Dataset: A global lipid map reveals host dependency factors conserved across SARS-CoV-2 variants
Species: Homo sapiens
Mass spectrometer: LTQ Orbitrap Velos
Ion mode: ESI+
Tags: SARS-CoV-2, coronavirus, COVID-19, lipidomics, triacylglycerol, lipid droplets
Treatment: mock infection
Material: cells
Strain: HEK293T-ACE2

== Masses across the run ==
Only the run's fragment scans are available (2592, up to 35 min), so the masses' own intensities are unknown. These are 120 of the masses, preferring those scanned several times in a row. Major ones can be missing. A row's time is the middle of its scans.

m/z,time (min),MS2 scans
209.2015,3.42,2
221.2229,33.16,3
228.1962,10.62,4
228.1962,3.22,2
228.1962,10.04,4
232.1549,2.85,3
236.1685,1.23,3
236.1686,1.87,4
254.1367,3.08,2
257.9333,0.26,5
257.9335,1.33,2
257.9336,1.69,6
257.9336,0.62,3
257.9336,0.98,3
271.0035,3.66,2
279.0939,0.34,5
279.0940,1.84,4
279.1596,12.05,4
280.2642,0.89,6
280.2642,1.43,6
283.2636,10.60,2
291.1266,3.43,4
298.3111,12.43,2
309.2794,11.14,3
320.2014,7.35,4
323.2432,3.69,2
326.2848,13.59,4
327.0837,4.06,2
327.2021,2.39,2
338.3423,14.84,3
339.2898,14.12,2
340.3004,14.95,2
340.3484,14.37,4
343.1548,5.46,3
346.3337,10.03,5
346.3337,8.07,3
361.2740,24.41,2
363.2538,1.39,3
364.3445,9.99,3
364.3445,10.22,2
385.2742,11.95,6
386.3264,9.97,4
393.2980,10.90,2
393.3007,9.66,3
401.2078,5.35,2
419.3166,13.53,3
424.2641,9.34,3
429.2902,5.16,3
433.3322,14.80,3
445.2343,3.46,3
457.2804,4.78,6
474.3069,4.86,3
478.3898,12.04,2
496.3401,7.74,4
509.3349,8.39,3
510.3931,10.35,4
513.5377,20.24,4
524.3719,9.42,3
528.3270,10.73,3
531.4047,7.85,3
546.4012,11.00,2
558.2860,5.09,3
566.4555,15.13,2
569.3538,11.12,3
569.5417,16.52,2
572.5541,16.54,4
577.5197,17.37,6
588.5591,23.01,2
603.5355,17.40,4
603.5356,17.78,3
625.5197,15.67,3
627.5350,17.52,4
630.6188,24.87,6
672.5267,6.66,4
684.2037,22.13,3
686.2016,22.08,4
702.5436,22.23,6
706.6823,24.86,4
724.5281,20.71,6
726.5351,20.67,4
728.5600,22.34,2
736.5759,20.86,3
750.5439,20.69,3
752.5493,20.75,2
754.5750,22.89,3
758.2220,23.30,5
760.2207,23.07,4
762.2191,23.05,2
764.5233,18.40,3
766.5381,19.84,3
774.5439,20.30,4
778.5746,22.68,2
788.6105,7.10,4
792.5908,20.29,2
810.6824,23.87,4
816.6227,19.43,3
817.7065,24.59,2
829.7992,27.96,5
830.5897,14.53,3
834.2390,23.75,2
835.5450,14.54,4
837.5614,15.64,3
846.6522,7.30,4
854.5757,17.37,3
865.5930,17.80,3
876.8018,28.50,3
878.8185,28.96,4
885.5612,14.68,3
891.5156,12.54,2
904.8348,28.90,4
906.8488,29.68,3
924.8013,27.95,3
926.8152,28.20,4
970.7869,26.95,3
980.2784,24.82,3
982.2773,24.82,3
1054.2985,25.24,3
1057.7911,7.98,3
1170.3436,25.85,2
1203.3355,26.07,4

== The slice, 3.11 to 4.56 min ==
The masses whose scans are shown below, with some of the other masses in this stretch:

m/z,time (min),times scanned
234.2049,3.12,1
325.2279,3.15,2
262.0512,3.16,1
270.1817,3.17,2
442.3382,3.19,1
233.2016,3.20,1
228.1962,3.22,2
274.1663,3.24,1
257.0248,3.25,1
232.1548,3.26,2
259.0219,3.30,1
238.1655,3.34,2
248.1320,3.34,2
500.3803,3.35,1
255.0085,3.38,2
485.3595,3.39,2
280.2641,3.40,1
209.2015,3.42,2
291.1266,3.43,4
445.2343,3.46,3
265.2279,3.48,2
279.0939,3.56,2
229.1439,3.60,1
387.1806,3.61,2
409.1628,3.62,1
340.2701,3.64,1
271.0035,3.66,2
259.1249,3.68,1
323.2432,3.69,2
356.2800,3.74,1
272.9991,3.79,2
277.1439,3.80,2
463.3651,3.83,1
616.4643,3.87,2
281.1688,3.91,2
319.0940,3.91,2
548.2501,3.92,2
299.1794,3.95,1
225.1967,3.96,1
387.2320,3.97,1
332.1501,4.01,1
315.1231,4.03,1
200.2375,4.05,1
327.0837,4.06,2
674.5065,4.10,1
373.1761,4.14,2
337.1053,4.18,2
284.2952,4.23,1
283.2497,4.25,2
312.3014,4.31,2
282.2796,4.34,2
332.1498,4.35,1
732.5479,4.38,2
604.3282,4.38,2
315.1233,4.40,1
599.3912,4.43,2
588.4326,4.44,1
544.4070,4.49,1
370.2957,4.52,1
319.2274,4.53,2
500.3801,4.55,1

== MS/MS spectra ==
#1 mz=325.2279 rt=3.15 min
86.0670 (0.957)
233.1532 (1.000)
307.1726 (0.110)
Ion formula C21H29N2O+; adduct and structure open. This scan alone may not settle the call. Some main peaks are unassigned, so the spectrum may be mixed.

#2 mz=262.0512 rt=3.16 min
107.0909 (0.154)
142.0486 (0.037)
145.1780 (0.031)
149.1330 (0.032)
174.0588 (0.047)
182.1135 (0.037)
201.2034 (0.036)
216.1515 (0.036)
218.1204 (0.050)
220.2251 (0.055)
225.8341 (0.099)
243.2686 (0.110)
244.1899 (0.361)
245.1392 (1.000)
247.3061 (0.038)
Tentative composition C11H13NNaO3S+. Another ion of the same compound would help confirm this. Some main peaks are unassigned, so the spectrum may be mixed.

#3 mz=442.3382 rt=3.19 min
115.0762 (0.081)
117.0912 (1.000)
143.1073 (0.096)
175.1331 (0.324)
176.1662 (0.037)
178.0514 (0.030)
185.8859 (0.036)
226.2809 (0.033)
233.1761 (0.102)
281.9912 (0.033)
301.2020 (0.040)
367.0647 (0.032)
[M+NH4]+ of C21H44O8, probably PPG (7), CC(O)COC(C)COC(C)COC(C)COC(C)COC(C)COC(C)CO. Confidence 0.73.
Fragment ions:
m/z 115.0762 C6H11O2+
m/z 117.0912 C6H13O2+
m/z 143.1073 C8H15O2+
m/z 175.1331 C9H19O3+
m/z 233.1761 C12H25O4+
Candidates for C21H44O8 [M+NH4]+, with the chance of each:
PPG (7), CC(O)COC(C)COC(C)COC(C)COC(C)COC(C)COC(C)CO (0.73)
CC(O)COCC(C)OCC(C)OCC(C)OCC(C)OCC(C)OCC(C)O (0.04)
something else (0.23)

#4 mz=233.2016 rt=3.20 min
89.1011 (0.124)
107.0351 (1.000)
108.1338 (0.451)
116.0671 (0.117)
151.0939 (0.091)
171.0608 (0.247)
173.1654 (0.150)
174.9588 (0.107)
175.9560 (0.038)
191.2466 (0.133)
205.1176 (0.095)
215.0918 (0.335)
Not annotated.

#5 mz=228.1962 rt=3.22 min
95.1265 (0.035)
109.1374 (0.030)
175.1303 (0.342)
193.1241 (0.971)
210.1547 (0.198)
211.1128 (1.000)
Tentative composition C13H26NO2+. This scan alone may not settle the call. Some main peaks are unassigned, so the spectrum may be mixed.

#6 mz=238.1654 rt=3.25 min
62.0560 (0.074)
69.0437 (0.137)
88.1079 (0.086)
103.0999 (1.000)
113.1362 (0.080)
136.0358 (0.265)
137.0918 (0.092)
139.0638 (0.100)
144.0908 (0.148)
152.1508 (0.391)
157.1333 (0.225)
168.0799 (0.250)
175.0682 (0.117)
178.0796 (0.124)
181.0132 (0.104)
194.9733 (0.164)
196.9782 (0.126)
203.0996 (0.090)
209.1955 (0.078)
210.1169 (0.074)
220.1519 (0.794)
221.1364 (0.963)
Tentative composition C10H24NO5+.

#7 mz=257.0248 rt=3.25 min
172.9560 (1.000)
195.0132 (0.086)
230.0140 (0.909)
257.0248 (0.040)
C11H11Cl2N2O+; most likely C11H10Cl2N2O as [M+H]+. No structure assigned. Confidence 0.89. Likely class: Benzene and substituted derivatives.
Fragment ions:
m/z 172.9560 C7H3Cl2O+ (loss of C4H8N2)
m/z 230.0140 C10H10Cl2NO+ (loss of HCN)
m/z 257.0248 C11H11Cl2N2O+ (precursor)

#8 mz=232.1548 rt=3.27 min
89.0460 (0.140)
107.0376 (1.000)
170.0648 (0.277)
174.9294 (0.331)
Tentative composition C11H22NO4+. Confidence 0.87.
Fragment ions:
m/z 107.0376 C6H5NO+•

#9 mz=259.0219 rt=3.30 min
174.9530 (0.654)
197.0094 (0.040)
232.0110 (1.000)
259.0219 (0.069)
Tentative composition C11H11Cl2N2O+. The selected precursor is its M+2 isotope peak.

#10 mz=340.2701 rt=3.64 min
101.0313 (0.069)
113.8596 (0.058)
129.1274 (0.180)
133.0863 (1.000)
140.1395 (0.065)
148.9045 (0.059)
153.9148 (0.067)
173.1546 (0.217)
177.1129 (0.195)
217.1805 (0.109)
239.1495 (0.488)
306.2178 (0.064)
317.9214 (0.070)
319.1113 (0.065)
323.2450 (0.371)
C16H38NO6+; most likely C16H34O6 as [M+NH4]+. No structure assigned. Confidence 0.96. Likely class: Organooxygen compounds.
Fragment ions:
m/z 129.1274 C8H17O+
m/z 133.0863 C6H13O3+
m/z 173.1546 C10H21O2+
m/z 177.1129 C8H17O4+
m/z 239.1495 C10H23O6+ (loss of C6H15N)
Candidates for C16H34O6 [M+NH4]+, with the chance of each:
2-[2-[2-[2-(2-hexoxyethoxy)ethoxy]ethoxy]ethoxy]ethanol, CCCCCCOCCOCCOCCOCCOCCO (0.35)
CCC(C)CCOCCOCCOCCOCCOCCO (0.25)
CC(C)CCCOCCOCCOCCOCCOCCO (0.09)
something else (0.31)

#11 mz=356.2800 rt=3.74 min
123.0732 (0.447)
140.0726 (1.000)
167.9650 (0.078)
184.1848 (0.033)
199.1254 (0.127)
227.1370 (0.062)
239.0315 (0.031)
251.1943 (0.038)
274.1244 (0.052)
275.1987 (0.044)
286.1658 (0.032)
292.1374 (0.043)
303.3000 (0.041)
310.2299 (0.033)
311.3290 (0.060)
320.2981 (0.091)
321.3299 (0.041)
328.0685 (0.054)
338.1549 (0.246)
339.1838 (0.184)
Tentative composition C20H38NO4+. Some main peaks are unassigned, so the spectrum may be mixed.

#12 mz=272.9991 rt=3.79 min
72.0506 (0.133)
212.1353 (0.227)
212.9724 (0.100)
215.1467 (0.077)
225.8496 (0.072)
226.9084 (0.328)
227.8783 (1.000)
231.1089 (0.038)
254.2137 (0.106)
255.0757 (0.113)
Likely inorganic or metal-containing ion. This scan alone may not settle the call. Confidence 0.78.

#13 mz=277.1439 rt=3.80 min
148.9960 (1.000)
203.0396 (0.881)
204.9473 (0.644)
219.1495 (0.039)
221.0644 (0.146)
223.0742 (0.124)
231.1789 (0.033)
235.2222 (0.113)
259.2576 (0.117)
Ion formula C16H21O4+; adduct and structure open. This scan alone may not settle the call. Some main peaks are unassigned, so the spectrum may be mixed.

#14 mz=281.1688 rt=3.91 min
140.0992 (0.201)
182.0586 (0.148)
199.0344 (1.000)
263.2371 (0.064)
Tentative composition C15H25N2OS+. This scan alone may not settle the call. Some main peaks are unassigned, so the spectrum may be mixed.

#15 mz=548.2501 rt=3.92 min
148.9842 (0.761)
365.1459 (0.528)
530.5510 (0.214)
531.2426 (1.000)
Ion formula C28H38NO10+; adduct and structure open. This scan alone may not settle the call.

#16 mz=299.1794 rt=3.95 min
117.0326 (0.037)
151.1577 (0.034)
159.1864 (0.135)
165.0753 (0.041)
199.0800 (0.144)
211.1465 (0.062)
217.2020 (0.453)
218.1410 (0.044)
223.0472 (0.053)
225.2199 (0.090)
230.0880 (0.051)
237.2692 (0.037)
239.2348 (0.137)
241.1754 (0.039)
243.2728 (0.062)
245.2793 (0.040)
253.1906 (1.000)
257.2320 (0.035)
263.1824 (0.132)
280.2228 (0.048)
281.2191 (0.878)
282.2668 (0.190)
Tentative composition C15H27N2O2S+. Another ion of the same compound would help confirm this.

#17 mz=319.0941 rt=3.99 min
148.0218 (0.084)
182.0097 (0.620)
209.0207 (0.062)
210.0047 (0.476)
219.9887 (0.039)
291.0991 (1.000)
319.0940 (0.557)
C16H19N2OS2+; most likely C16H18N2OS2 as [M+H]+. No structure assigned. Confidence 0.87.
Fragment ions:
m/z 148.0218 C8H6NS+ (loss of C8H13NOS)
m/z 182.0097 C8H8NS2+ (loss of C8H11NO)
m/z 209.0207 C9H9N2S2+ (loss of C7H10O)
m/z 210.0047 C9H8NOS2+ (loss of C7H11N)
m/z 291.0991 C15H19N2S2+ (loss of CO)
m/z 319.0940 C16H19N2OS2+ (precursor)

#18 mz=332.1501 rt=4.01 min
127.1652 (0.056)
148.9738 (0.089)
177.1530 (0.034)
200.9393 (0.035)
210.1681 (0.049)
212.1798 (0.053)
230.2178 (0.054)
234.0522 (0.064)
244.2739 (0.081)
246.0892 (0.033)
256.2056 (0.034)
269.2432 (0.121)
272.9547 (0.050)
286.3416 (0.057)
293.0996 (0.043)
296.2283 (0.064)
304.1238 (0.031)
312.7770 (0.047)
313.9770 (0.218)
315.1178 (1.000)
Tentative composition C18H22NO5+. This scan alone may not settle the call. Some main peaks are unassigned, so the spectrum may be mixed.

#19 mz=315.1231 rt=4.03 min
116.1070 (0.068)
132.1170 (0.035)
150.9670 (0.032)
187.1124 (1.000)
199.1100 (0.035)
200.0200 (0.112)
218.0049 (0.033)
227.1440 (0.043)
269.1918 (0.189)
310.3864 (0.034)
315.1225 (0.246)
Tentative composition C18H19O5+. Another ion of the same compound would help confirm this. Confidence 0.72.
Fragment ions:
m/z 187.1124 C13H15O+ (loss of C5H4O4)
m/z 227.1440 C16H19O+ (loss of C2O4)
m/z 315.1225 C18H19O5+ (precursor)

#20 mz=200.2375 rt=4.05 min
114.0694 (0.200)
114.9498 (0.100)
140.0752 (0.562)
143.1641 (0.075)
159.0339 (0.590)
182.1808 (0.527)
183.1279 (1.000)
Ion formula C13H30N+; adduct and structure open. Some main peaks are unassigned, so the spectrum may be mixed.

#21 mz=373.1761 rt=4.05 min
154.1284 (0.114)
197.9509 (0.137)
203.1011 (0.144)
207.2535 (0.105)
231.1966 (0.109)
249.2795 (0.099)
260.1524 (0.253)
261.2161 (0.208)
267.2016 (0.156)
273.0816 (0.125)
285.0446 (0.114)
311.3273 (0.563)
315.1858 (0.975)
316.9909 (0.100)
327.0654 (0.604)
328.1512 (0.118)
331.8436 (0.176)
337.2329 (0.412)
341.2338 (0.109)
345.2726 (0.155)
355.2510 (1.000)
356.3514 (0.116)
Tentative composition C20H25N2O5+. This scan alone may not settle the call. Some main peaks are unassigned, so the spectrum may be mixed.

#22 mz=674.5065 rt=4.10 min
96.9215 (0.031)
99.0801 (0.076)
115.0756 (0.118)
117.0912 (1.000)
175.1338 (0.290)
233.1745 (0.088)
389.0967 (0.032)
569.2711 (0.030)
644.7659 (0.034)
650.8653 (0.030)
[M+NH4]+ of C33H68O12; best candidate, uncertain: PPG (11), CC(O)COC(C)COC(C)COC(C)COC(C)COC(C)COC(C)COC(C)COC(C)COC(C)COC(C)CO. Confidence 0.69. Likely class: Organooxygen compounds.
Fragment ions:
m/z 99.0801 C6H11O+
m/z 115.0756 C6H11O2+
m/z 117.0912 C6H13O2+
m/z 175.1338 C9H19O3+
m/z 233.1745 C12H25O4+
Candidates for C33H68O12 [M+NH4]+, with the chance of each:
PPG (11), CC(O)COC(C)COC(C)COC(C)COC(C)COC(C)COC(C)COC(C)COC(C)COC(C)COC(C)CO (0.69)
something else (0.31)

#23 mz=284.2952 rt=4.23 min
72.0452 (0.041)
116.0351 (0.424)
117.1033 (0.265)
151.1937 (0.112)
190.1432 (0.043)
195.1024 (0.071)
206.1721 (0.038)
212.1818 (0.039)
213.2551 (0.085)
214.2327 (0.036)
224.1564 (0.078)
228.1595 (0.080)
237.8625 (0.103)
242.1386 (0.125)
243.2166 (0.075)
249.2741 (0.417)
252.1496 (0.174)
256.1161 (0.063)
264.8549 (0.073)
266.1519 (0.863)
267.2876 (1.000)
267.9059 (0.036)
Tentative composition C18H38NO+. Some main peaks are unassigned, so the spectrum may be mixed.

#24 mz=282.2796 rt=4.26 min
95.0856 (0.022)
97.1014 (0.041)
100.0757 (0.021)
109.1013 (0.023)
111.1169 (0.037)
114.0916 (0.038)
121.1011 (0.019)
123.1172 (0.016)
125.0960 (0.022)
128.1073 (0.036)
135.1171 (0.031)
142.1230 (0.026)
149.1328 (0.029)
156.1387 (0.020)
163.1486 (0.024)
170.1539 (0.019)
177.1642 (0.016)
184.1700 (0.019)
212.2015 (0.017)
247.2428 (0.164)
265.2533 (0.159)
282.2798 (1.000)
A weak lead: FA 18:1 amide, C18H35NO, [M+H]+. Confidence 0.58.
Fragment ions:
m/z 95.0856 C7H11+ (loss of C11H25NO)
m/z 97.1014 C7H13+ (loss of C11H23NO)
m/z 100.0757 C5H10NO+ (loss of C13H26)
m/z 109.1013 C8H13+ (loss of C10H23NO)
m/z 111.1169 C8H15+ (loss of C10H21NO)
m/z 114.0916 C6H12NO+ (loss of C12H24)
m/z 121.1011 C9H13+
m/z 123.1172 C9H15+ (loss of C9H21NO)
m/z 125.0960 C8H13O+ (loss of C10H23N)
m/z 128.1073 C7H14NO+ (loss of C11H22)
m/z 135.1171 C10H15+
m/z 142.1230 C8H16NO+ (loss of C10H20)
m/z 149.1328 C11H17+
m/z 156.1387 C9H18NO+ (loss of C9H18)
m/z 170.1539 C10H20NO+ (loss of C8H16)
m/z 184.1700 C11H22NO+ (loss of C7H14)
m/z 212.2015 C13H26NO+ (loss of C5H10)
m/z 247.2428 C18H31+ (loss of H2O + NH3)
m/z 265.2533 C18H33O+ (loss of NH3)
m/z 282.2798 C18H36NO+ (precursor)

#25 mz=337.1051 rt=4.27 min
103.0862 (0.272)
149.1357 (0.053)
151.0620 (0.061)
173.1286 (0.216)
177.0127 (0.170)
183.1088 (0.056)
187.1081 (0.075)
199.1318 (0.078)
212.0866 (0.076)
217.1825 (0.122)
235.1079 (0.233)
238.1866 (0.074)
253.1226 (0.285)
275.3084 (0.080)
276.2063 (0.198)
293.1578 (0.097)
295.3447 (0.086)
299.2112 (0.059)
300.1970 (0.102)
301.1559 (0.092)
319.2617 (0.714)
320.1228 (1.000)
Tentative composition C18H18NaO5+. Another ion of the same compound would help confirm this. Some main peaks are unassigned, so the spectrum may be mixed.

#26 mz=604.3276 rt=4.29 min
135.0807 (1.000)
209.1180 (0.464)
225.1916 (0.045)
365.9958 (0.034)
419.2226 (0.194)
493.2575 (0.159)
[M+NH4]+ of C36H42O7, probably CC(C)(c1ccc(O)cc1)c1ccc(OCC(O)COc2ccc(C(C)(C)c3ccc(OCC(O)CO)cc3)cc2)cc1. Confidence 0.75. Likely class: Benzene and substituted derivatives.
Fragment ions:
m/z 135.0807 C9H11O+ from *C(C)(C)c1ccc(O)cc1
m/z 209.1180 C12H17O3+ from *C(C)(C)c1ccc(OCC(O)CO)cc1
m/z 419.2226 C27H31O4+ (loss of C9H15NO3)
Candidates for C36H42O7 [M+NH4]+, with the chance of each:
CC(C)(c1ccc(O)cc1)c1ccc(OCC(O)COc2ccc(C(C)(C)c3ccc(OCC(O)CO)cc3)cc2)cc1 (0.75)
CC(C)(c1ccc(OCC(O)CO)cc1)c1ccc(Oc2ccc(C(C)(C)c3ccc(OCC(O)CO)cc3)cc2)cc1 (0.04)
something else (0.21)

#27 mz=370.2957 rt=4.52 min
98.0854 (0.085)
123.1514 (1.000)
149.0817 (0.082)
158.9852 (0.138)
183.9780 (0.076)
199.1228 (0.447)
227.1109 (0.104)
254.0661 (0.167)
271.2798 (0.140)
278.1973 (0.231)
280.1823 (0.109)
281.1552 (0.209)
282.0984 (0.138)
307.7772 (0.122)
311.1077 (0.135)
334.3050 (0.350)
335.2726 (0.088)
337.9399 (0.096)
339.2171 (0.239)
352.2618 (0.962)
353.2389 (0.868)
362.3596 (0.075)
Tentative composition C21H40NO4+. Some main peaks are unassigned, so the spectrum may be mixed.

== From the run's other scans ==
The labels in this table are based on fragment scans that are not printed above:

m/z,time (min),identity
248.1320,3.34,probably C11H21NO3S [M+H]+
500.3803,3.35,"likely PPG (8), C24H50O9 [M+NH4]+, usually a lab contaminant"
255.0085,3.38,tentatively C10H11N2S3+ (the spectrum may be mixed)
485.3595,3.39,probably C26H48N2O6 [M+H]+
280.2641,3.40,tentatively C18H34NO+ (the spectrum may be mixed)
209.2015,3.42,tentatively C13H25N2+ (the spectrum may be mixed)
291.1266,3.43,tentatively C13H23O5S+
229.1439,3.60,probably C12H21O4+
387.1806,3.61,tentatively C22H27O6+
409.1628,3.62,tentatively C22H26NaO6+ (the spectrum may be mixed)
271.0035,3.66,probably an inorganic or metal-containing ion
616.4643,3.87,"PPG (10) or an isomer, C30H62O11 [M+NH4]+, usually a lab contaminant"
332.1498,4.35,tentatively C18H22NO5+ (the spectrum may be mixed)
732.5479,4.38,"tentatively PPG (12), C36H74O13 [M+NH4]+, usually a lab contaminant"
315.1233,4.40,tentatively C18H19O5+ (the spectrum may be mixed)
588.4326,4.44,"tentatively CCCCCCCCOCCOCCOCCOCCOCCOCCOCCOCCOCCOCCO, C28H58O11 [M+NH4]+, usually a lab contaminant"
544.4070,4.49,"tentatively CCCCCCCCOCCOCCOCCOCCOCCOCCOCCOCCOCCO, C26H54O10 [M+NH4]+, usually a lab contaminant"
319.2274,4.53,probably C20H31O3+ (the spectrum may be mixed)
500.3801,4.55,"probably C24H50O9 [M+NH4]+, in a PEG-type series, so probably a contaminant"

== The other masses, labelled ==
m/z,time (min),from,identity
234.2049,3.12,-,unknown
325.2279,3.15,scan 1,probably C21H29N2O+ (the spectrum may be mixed)
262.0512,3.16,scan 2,tentatively C11H13NNaO3S+ (the spectrum may be mixed)
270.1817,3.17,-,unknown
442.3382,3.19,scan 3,"likely PPG (7), C21H44O8 [M+NH4]+, usually a lab contaminant"
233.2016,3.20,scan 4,unknown
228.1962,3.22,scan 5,tentatively C13H26NO2+ (the spectrum may be mixed)
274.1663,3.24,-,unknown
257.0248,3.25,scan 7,probably C11H10Cl2N2O [M+H]+
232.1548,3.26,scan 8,tentatively C11H22NO4+
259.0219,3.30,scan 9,perhaps an isotope peak of C11H11Cl2N2O+
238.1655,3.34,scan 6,tentatively C10H24NO5+
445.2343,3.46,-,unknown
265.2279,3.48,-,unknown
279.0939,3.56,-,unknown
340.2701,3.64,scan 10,"probably C16H34O6 [M+NH4]+, in a PEG-type series, so probably a contaminant"
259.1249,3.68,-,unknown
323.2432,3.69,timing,"probably [M+H]+ of the molecule that gives 340.2701 (C16H34O6), in a PEG-type series, so probably a contaminant"
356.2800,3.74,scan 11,tentatively C20H38NO4+ (the spectrum may be mixed)
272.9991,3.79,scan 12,probably an inorganic or metal-containing ion
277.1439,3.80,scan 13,probably C16H21O4+ (the spectrum may be mixed)
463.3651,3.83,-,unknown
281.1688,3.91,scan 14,tentatively C15H25N2OS+ (the spectrum may be mixed)
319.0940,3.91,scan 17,probably C16H18N2OS2 [M+H]+
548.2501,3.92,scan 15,probably C28H38NO10+
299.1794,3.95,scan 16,tentatively C15H27N2O2S+
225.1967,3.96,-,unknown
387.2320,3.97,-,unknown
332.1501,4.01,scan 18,tentatively C18H22NO5+ (the spectrum may be mixed)
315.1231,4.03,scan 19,tentatively C18H19O5+
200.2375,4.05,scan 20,probably C13H30N+ (the spectrum may be mixed)
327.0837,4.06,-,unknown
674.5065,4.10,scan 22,"tentatively PPG (11), C33H68O12 [M+NH4]+, usually a lab contaminant"
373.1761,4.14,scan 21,tentatively C20H25N2O5+ (the spectrum may be mixed)
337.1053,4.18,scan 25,tentatively C18H18NaO5+ (the spectrum may be mixed)
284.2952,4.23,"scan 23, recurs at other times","tentatively C18H38NO+ (the spectrum may be mixed) (perhaps background, or a peak's tail)"
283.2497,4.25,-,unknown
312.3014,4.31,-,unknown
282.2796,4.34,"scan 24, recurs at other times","tentatively FA 18:1 amide, C18H35NO [M+H]+, usually a lab contaminant (perhaps background, or a peak's tail)"
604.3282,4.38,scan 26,"likely CC(C)(c1ccc(O)cc1)c1ccc(OCC(O)COc2ccc(C(C)(C)c3ccc(OCC(O)CO)cc3)cc2)cc1, C36H42O7 [M+NH4]+, usually a lab contaminant"
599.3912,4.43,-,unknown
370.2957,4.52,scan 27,tentatively C21H40NO4+ (the spectrum may be mixed)

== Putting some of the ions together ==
- At 3.64 min, 2 masses probably come from one molecule, C16H34O6, in a PEG-type series, so probably a contaminant: 340.2701 [M+NH4]+ and 323.2432 [M+H]+.